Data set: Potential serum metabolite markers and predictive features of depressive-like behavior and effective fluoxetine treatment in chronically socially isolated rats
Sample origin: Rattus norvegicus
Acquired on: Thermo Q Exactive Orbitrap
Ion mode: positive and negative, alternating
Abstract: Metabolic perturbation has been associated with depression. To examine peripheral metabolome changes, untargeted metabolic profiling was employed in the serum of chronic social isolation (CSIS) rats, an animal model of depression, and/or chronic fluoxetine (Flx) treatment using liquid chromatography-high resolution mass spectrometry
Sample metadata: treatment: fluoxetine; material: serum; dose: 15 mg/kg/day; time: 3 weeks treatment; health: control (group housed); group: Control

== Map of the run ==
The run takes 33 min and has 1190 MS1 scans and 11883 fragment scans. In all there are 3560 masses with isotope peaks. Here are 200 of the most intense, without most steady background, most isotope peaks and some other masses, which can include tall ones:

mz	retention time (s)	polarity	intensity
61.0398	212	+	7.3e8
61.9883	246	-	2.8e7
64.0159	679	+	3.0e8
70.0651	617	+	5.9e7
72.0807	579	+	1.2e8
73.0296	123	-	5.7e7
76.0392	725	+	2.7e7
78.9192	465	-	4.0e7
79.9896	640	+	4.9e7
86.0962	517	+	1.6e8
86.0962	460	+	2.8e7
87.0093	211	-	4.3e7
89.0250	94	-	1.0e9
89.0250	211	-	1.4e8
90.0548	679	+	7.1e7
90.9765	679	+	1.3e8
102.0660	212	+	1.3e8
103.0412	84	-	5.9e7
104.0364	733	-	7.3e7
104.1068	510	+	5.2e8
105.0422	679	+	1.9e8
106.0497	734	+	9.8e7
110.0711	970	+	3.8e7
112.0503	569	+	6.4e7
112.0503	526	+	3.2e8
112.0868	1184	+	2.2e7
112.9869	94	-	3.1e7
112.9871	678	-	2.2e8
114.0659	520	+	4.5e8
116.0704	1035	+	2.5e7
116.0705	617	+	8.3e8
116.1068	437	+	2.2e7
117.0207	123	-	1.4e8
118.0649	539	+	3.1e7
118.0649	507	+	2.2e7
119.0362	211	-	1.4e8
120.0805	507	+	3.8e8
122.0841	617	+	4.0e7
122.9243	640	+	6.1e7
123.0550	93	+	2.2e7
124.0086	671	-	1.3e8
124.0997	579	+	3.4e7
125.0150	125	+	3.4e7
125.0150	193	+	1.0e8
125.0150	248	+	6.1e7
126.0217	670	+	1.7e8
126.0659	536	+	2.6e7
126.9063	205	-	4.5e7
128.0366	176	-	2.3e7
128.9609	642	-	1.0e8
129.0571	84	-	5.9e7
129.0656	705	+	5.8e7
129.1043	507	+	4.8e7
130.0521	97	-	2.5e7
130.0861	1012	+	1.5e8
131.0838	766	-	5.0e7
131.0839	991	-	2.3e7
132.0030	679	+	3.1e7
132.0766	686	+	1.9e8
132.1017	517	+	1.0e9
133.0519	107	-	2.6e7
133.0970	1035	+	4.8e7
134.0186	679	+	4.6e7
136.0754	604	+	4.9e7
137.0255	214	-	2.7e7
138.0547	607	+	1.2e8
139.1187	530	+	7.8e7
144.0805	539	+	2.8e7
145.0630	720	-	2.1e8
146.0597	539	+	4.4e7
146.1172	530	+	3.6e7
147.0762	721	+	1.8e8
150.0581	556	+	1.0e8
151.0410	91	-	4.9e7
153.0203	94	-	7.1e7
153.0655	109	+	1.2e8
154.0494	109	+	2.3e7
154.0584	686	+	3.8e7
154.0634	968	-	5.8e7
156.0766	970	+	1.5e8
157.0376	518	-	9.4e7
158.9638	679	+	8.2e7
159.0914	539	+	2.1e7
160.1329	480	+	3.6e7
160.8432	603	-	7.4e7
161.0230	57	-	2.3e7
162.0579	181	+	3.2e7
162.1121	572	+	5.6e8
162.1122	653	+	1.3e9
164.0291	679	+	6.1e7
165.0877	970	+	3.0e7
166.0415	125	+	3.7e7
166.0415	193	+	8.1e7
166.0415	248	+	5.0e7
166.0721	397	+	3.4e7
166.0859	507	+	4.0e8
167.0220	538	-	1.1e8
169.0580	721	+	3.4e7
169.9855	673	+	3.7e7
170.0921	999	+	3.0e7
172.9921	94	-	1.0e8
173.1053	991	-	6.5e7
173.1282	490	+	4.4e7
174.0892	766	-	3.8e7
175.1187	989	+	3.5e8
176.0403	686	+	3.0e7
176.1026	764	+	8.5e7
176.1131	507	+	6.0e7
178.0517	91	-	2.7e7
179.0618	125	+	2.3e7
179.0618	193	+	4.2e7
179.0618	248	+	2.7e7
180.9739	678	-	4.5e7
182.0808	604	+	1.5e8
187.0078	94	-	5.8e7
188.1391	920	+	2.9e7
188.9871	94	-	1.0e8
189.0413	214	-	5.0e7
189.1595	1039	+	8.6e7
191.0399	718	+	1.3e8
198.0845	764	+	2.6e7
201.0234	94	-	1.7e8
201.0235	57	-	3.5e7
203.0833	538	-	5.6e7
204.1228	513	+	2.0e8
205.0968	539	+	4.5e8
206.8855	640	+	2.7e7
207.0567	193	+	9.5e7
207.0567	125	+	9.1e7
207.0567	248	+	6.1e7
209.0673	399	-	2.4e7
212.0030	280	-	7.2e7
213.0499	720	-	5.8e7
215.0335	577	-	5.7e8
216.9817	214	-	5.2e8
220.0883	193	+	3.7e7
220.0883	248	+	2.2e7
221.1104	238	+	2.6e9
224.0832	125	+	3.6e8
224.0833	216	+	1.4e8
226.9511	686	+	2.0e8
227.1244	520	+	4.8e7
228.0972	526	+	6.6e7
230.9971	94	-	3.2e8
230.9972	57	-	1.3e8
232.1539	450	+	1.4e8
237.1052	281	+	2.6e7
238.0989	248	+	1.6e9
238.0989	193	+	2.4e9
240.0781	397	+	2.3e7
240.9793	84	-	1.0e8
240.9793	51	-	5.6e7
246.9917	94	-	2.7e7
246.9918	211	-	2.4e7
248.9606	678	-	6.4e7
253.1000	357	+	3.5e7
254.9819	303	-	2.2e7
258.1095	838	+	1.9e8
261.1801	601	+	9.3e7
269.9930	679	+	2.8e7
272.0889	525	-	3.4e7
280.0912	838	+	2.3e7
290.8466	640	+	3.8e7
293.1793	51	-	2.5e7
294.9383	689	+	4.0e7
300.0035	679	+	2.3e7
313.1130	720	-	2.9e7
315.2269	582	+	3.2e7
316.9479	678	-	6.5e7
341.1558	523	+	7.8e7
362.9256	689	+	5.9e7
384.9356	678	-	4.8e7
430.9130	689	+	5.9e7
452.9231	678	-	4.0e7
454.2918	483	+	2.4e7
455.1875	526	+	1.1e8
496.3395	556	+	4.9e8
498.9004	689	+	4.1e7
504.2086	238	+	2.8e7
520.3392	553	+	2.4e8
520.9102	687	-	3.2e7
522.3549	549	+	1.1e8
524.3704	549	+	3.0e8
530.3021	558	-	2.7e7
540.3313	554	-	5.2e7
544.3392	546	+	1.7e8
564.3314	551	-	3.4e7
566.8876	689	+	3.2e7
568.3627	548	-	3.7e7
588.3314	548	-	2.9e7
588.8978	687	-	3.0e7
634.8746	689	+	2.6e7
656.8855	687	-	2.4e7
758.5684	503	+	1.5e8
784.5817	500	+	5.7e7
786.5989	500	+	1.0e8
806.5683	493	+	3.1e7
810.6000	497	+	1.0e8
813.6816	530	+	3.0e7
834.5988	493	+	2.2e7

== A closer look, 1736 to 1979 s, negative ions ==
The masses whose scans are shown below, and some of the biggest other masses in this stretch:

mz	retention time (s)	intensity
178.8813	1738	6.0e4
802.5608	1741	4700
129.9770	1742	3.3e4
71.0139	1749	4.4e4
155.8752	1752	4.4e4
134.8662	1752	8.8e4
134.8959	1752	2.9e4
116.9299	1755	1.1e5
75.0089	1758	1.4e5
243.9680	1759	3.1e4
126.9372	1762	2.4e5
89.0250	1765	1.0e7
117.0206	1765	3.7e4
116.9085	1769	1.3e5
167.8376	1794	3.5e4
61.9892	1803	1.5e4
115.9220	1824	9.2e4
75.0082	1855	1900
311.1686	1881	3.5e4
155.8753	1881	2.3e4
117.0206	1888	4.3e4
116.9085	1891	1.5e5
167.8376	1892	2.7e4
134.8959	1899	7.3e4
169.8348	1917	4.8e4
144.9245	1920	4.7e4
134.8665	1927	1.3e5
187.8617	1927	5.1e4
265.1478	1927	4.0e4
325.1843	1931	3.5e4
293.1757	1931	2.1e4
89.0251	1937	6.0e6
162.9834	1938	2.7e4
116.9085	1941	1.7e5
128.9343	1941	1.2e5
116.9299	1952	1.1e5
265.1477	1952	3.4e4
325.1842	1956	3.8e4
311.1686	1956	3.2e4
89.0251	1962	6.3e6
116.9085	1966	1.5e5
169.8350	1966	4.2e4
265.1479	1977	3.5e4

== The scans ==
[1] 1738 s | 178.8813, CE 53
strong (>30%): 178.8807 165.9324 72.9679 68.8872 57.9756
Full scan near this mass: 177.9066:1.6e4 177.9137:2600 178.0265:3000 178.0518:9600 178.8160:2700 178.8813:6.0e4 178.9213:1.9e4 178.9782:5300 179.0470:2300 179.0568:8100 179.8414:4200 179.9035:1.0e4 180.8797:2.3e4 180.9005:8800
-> Reads as inorganic or metal-containing ion. (p = 0.65)

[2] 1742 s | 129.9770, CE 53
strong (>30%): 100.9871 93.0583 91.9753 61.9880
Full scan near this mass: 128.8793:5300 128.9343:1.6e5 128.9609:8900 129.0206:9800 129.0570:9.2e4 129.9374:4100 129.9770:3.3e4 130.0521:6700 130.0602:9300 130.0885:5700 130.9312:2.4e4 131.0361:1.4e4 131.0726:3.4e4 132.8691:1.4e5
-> Reads as inorganic or metal-containing ion. (p = 0.65)

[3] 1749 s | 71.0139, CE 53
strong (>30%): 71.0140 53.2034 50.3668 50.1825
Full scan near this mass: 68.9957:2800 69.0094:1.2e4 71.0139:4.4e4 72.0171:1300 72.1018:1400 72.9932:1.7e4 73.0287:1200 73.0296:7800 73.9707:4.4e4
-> Ion formula probably C3H3O2-. This ion alone may not settle the call. Some main peaks are unassigned, so the spectrum may be mixed.

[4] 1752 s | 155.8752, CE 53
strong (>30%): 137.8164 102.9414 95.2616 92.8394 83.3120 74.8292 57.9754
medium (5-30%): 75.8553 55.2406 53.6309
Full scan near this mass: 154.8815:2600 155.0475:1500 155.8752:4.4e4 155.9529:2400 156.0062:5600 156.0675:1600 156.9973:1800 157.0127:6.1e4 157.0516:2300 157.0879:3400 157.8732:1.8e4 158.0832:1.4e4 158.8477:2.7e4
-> Reads as inorganic or metal-containing ion. This scan alone may not settle the call. (p = 0.78)

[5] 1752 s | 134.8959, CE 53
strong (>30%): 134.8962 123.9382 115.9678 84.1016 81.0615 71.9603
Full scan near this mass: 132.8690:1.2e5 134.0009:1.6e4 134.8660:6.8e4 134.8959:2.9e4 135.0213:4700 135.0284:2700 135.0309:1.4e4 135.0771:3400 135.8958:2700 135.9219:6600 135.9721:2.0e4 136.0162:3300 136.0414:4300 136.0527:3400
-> Reads as inorganic or metal-containing ion. (p = 0.65) The spectrum may be mixed.

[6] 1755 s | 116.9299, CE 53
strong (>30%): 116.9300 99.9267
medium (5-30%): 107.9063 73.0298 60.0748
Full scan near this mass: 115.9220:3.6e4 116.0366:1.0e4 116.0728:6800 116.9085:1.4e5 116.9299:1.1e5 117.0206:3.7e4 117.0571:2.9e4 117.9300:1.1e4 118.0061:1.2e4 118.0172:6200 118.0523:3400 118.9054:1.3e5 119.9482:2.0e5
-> Reads as inorganic or metal-containing ion. (p = 0.65) The spectrum may be mixed.

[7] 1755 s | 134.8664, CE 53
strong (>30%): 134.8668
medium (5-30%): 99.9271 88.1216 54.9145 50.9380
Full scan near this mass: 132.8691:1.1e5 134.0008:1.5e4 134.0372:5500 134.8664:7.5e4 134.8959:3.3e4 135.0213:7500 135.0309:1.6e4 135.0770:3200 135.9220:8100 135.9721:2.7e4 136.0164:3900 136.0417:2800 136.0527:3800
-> Reads as inorganic or metal-containing ion. (p = 0.65)

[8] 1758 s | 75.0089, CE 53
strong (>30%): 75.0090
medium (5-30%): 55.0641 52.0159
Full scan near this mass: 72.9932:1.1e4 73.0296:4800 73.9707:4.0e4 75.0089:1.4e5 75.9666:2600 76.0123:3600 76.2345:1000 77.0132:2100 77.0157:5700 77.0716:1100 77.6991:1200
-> The ion is C2H3O3-. This scan alone may not settle the call.

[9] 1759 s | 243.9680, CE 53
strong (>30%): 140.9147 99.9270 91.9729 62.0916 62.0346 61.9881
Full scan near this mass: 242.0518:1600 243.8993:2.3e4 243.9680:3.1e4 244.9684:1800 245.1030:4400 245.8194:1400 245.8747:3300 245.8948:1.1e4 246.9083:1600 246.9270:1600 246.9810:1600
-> Reads as inorganic or metal-containing ion. (p = 0.65)

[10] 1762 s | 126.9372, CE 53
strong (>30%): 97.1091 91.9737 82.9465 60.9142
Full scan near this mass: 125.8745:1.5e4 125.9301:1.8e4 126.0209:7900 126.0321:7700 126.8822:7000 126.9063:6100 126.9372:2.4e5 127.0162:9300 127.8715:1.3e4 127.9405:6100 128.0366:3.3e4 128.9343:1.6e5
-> Reads as inorganic or metal-containing ion. (p = 0.65)

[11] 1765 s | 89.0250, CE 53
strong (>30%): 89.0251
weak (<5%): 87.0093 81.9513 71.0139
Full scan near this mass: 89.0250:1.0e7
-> Ion formula probably C3H5O3-.

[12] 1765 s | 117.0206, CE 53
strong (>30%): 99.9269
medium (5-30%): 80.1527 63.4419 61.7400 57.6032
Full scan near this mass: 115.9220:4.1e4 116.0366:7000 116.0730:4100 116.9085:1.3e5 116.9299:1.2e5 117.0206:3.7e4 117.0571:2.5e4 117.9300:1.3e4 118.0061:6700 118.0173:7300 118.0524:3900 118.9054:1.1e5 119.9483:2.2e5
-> Reads as inorganic or metal-containing ion. This scan alone may not settle the call. (p = 0.78) The spectrum may be mixed.

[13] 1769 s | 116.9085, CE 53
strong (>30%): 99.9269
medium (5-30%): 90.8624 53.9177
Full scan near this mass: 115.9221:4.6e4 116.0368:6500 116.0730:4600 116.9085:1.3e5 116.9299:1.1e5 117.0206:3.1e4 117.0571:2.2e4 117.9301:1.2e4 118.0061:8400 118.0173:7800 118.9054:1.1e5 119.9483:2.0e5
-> Reads as inorganic or metal-containing ion. This scan alone may not settle the call. (p = 0.78) The spectrum may be mixed.

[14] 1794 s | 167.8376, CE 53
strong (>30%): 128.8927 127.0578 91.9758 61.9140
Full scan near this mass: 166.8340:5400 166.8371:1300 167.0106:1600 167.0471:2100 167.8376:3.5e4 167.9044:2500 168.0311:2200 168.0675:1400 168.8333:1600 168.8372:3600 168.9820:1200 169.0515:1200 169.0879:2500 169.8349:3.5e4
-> Reads as inorganic or metal-containing ion. (p = 0.65)

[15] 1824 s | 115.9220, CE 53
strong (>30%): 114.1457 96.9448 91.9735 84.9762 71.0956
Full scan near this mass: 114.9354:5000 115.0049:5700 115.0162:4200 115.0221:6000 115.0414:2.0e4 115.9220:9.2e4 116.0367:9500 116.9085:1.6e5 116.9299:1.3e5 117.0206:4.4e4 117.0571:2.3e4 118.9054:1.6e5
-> Reads as inorganic or metal-containing ion. (p = 0.65)

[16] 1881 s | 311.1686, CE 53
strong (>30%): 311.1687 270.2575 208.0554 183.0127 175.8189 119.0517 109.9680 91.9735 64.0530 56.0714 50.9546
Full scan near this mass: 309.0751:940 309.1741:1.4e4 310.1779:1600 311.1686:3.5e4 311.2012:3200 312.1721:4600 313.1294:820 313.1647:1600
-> Ion formula probably C17H27O3S-. This scan alone may not settle the call.

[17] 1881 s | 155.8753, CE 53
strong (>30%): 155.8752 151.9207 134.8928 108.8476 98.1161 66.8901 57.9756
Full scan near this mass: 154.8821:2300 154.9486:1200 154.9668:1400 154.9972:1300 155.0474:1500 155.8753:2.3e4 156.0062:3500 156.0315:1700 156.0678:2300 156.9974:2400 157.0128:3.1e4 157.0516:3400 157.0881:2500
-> Reads as inorganic or metal-containing ion. (p = 0.65)

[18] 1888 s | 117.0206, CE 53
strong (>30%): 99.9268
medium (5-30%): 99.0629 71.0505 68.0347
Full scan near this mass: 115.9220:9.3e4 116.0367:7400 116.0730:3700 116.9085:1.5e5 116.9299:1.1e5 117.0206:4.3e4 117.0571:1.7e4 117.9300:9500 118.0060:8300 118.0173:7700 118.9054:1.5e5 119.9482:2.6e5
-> Reads as inorganic or metal-containing ion. This scan alone may not settle the call. (p = 0.78) The spectrum may be mixed.

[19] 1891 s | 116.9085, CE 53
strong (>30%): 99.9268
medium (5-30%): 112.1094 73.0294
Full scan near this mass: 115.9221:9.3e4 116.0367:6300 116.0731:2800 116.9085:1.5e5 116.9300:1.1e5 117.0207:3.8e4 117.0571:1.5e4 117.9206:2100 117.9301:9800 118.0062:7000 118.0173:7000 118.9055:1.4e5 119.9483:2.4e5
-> Reads as inorganic or metal-containing ion. This scan alone may not settle the call. (p = 0.78) The spectrum may be mixed.

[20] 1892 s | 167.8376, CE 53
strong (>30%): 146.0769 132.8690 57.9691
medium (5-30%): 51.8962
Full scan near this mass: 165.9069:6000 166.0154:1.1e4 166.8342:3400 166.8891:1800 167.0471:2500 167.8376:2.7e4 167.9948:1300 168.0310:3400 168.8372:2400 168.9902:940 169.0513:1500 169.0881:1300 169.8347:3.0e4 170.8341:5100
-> Reads as inorganic or metal-containing ion. (p = 0.65)

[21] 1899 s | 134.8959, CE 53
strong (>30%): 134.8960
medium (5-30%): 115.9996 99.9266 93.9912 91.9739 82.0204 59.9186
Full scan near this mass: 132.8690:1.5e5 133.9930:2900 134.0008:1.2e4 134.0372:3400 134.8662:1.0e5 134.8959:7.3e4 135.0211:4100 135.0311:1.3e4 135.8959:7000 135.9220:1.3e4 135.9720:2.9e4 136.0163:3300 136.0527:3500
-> Reads as inorganic or metal-containing ion. This scan alone may not settle the call. (p = 0.78) The spectrum may be mixed.

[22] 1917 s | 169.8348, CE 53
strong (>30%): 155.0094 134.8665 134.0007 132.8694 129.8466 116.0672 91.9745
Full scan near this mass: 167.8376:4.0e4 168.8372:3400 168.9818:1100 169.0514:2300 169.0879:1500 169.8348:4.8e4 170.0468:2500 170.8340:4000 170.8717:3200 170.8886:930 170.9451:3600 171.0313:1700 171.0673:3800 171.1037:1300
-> Reads as inorganic or metal-containing ion. (p = 0.65)

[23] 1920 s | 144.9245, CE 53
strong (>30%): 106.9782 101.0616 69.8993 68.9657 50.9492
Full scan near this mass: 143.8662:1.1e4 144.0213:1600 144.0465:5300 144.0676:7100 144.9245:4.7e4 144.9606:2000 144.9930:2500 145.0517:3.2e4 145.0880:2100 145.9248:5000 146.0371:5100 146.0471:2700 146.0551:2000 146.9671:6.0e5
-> Reads as inorganic or metal-containing ion. (p = 0.65)

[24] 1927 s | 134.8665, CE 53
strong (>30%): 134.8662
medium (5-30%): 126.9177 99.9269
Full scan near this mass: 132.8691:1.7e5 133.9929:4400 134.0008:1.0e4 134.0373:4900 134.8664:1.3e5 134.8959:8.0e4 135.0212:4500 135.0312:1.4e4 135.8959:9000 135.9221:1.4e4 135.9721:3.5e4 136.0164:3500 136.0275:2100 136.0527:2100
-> Reads as inorganic or metal-containing ion. This scan alone may not settle the call. (p = 0.73)

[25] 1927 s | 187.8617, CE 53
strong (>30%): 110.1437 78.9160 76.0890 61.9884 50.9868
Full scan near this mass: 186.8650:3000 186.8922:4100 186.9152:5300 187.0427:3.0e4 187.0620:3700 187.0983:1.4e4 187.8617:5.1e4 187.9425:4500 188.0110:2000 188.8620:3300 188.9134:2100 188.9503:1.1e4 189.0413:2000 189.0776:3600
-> Reads as inorganic or metal-containing ion. This scan alone may not settle the call. (p = 0.78)

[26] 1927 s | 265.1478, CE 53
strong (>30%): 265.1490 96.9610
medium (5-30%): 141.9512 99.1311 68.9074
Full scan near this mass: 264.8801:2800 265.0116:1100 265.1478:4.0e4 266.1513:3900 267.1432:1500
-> Likely formula C12H26O4S ([M-H]-, ion C12H25O4S-). (p = 0.77).
Peak assignments: m/z 96.9610 HO4S- | m/z 265.1490 precursor
Structure candidates for C12H26O4S [M-H]-, most likely first: Dodecyl sulfate, CCCCCCCCCCCCOS(=O)(=O)O, p=0.34 | other, p=0.66

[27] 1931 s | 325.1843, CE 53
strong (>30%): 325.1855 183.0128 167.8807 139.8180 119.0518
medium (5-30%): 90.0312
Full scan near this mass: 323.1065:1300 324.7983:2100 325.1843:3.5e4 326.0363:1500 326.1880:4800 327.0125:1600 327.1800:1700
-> Ion formula probably C18H29O3S-. This scan alone may not settle the call.

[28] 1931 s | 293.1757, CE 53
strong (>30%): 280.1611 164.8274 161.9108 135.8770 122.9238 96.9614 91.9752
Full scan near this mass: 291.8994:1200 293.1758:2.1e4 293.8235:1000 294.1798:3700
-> Ion formula probably C17H25O4-. This scan alone may not settle the call. Some main peaks are unassigned, so the spectrum may be mixed.

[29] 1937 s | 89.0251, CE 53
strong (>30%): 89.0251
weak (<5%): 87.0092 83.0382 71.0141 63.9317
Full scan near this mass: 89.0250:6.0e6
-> Likely formula C3H6O3 ([M-H]-, ion C3H5O3-).

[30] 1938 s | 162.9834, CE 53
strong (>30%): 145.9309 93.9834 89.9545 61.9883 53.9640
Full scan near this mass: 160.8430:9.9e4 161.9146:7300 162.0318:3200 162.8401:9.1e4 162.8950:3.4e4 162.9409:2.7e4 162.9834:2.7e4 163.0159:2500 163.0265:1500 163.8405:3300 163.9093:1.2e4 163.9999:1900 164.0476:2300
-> Reads as inorganic or metal-containing ion. (p = 0.65) The spectrum may be mixed.

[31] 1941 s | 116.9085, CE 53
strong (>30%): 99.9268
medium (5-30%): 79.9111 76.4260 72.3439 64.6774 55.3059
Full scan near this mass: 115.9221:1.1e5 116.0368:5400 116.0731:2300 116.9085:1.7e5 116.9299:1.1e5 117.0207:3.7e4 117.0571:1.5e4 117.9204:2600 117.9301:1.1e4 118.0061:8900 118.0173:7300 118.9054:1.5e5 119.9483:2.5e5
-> Reads as inorganic or metal-containing ion. This scan alone may not settle the call. (p = 0.78) The spectrum may be mixed.

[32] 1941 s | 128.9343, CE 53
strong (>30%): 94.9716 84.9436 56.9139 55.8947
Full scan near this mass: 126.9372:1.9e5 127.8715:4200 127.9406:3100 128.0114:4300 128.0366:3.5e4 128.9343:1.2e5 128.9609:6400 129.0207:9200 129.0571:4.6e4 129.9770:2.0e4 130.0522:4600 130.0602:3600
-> Reads as inorganic or metal-containing ion. (p = 0.65)

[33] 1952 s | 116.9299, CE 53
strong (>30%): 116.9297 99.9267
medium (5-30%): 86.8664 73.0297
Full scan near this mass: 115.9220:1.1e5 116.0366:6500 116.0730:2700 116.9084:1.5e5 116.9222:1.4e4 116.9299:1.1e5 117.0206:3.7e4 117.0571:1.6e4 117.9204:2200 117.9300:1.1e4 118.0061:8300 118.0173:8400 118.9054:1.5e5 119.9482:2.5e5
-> Reads as inorganic or metal-containing ion. This scan alone may not settle the call. (p = 0.78) The spectrum may be mixed.

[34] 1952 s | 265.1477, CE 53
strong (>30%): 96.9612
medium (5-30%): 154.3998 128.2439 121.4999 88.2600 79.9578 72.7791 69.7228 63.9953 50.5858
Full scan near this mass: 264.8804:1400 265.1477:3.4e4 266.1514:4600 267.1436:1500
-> Likely formula C12H26O4S ([M-H]-, ion C12H25O4S-). (p = 0.82). Likely class: Organic sulfuric acids and derivatives.
Peak assignments: m/z 63.9953 C4O-• | m/z 96.9612 HO4S-
Structure candidates for C12H26O4S [M-H]-, most likely first: Dodecyl sulfate, CCCCCCCCCCCCOS(=O)(=O)O, p=0.41 | 10-methylundecyl hydrogen sulfate, CC(C)CCCCCCCCCOS(=O)(=O)O, p=0.04 | 2-butyloctyl hydrogen sulfate, CCCCCCC(CCCC)COS(=O)(=O)O, p=0.03 | other, p=0.52

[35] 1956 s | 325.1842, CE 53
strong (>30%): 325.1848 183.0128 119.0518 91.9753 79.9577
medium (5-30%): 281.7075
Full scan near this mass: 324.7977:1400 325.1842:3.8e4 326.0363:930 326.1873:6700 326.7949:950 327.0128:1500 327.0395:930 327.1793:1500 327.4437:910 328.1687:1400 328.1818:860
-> Likely formula C18H30O3S ([M-H]-, ion C18H29O3S-). (p = 0.92). Likely class: Benzene and substituted derivatives. This scan alone may not settle the call.
Peak assignments: m/z 183.0128 C8H7O3S- | m/z 325.1848 precursor
Structure candidates for C18H30O3S [M-H]-, most likely first: 4-dodecan-3-ylbenzenesulfonic acid, CCCCCCCCCC(CC)c1ccc(S(=O)(=O)O)cc1, p=0.12 | 2-dodecan-3-ylbenzenesulfonic acid, CCCCCCCCCC(CC)c1ccccc1S(=O)(=O)O, p=0.05 | 4-dodecan-2-ylbenzenesulfonic acid, CCCCCCCCCCC(C)c1ccc(S(=O)(=O)O)cc1, p=0.04 | other, p=0.79

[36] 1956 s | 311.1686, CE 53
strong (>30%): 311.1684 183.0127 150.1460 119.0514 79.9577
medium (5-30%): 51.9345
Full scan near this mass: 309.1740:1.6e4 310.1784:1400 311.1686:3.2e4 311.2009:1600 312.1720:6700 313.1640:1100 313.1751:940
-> Likely formula C17H28O3S ([M-H]-, ion C17H27O3S-). (p = 0.88).
Peak assignments: m/z 119.0514 C8H7O- | m/z 183.0127 C8H7O3S- | m/z 311.1684 precursor
Structure candidates for C17H28O3S [M-H]-, most likely first: 4-undecan-3-ylbenzenesulfonic acid, CCCCCCCCC(CC)c1ccc(S(=O)(=O)O)cc1, p=0.12 | C11-LAS, CCCCCCC(CCCC)c1ccc(S(=O)(=O)O)cc1, p=0.08 | 4-undecan-6-ylbenzenesulfonic acid, CCCCCC(CCCCC)c1ccc(S(=O)(=O)O)cc1, p=0.04 | other, p=0.76

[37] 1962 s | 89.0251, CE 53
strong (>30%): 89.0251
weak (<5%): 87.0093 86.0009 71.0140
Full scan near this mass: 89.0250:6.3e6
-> Likely formula C3H6O3 ([M-H]-, ion C3H5O3-). (p = 0.77).
Peak assignments: m/z 71.0140 C3H3O2- | m/z 89.0251 precursor

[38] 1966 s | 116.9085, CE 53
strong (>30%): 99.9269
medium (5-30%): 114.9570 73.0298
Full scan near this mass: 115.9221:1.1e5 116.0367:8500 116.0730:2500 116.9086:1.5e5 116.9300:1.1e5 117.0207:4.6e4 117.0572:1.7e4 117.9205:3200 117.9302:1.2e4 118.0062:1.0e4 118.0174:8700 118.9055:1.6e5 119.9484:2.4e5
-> Reads as inorganic or metal-containing ion. (p = 0.80) The spectrum may be mixed.

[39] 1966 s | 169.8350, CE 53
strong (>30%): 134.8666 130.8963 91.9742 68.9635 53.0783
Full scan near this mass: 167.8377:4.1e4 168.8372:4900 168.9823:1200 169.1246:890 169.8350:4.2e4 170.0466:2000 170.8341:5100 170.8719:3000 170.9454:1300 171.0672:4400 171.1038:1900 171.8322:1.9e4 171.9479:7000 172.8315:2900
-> Reads as inorganic or metal-containing ion. (p = 0.65)

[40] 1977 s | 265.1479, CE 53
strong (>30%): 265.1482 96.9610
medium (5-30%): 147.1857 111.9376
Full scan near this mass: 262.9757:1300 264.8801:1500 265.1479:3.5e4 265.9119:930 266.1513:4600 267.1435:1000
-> Ion formula probably C12H25O4S-. (p = 0.52).
Peak assignments: m/z 96.9610 HO4S- | m/z 265.1482 precursor

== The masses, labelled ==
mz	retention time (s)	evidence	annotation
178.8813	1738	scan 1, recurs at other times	probably an inorganic or metal-containing ion (perhaps background, or a peak's tail)
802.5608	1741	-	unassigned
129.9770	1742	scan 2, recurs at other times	probably an inorganic or metal-containing ion (perhaps background, or a peak's tail)
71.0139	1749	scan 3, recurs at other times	tentatively C3H3O2- (the spectrum may be mixed) (perhaps background, or a peak's tail)
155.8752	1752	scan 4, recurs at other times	probably an inorganic or metal-containing ion (perhaps background, or a peak's tail)
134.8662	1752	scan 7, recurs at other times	probably an inorganic or metal-containing ion (perhaps background, or a peak's tail)
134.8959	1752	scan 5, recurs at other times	probably an inorganic or metal-containing ion (perhaps background, or a peak's tail)
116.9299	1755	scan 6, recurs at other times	probably an inorganic or metal-containing ion (perhaps background, or a peak's tail)
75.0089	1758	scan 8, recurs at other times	probably C2H3O3- (perhaps background, or a peak's tail)
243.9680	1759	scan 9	probably an inorganic or metal-containing ion
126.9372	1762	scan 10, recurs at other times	probably an inorganic or metal-containing ion (perhaps background, or a peak's tail)
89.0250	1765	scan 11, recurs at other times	tentatively C3H5O3- (perhaps background, or a peak's tail)
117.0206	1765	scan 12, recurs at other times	probably an inorganic or metal-containing ion (perhaps background, or a peak's tail)
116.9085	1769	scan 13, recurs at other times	probably an inorganic or metal-containing ion (perhaps background, or a peak's tail)
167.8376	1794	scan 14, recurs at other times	probably an inorganic or metal-containing ion (perhaps background, or a peak's tail)
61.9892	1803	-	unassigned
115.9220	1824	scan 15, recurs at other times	probably an inorganic or metal-containing ion (perhaps background, or a peak's tail)
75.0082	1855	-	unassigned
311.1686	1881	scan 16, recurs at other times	tentatively C17H27O3S- (perhaps background, or a peak's tail)
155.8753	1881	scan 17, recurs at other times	probably an inorganic or metal-containing ion (perhaps background, or a peak's tail)
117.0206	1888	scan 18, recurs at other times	probably an inorganic or metal-containing ion (perhaps background, or a peak's tail)
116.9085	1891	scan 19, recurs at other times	probably an inorganic or metal-containing ion (perhaps background, or a peak's tail)
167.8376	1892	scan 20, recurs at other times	probably an inorganic or metal-containing ion (perhaps background, or a peak's tail)
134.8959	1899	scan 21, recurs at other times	probably an inorganic or metal-containing ion (perhaps background, or a peak's tail)
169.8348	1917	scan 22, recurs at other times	probably an inorganic or metal-containing ion (perhaps background, or a peak's tail)
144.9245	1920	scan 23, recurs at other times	probably an inorganic or metal-containing ion (perhaps background, or a peak's tail)
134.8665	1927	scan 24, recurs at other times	probably an inorganic or metal-containing ion (perhaps background, or a peak's tail)
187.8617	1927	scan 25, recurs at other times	probably an inorganic or metal-containing ion (perhaps background, or a peak's tail)
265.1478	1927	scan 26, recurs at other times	probably C12H26O4S [M-H]- (perhaps background, or a peak's tail)
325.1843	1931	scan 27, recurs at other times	tentatively C18H29O3S- (perhaps background, or a peak's tail)
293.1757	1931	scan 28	tentatively C17H25O4- (the spectrum may be mixed)
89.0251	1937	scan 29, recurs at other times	probably C3H6O3 [M-H]- (perhaps background, or a peak's tail)
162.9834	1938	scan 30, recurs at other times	probably an inorganic or metal-containing ion (perhaps background, or a peak's tail)
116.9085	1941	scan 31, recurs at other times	probably an inorganic or metal-containing ion (perhaps background, or a peak's tail)
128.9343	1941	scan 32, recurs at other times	probably an inorganic or metal-containing ion (perhaps background, or a peak's tail)
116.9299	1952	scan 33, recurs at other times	probably an inorganic or metal-containing ion (perhaps background, or a peak's tail)
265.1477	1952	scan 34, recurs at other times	probably C12H26O4S [M-H]- (perhaps background, or a peak's tail)
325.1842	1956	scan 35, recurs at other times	probably C18H30O3S [M-H]- (perhaps background, or a peak's tail)
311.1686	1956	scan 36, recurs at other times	probably C17H28O3S [M-H]- (perhaps background, or a peak's tail)
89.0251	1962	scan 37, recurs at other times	probably C3H6O3 [M-H]- (perhaps background, or a peak's tail)
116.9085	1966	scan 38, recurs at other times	probably an inorganic or metal-containing ion (perhaps background, or a peak's tail)
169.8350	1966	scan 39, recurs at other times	probably an inorganic or metal-containing ion (perhaps background, or a peak's tail)
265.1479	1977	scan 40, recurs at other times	tentatively C12H25O4S- (perhaps background, or a peak's tail)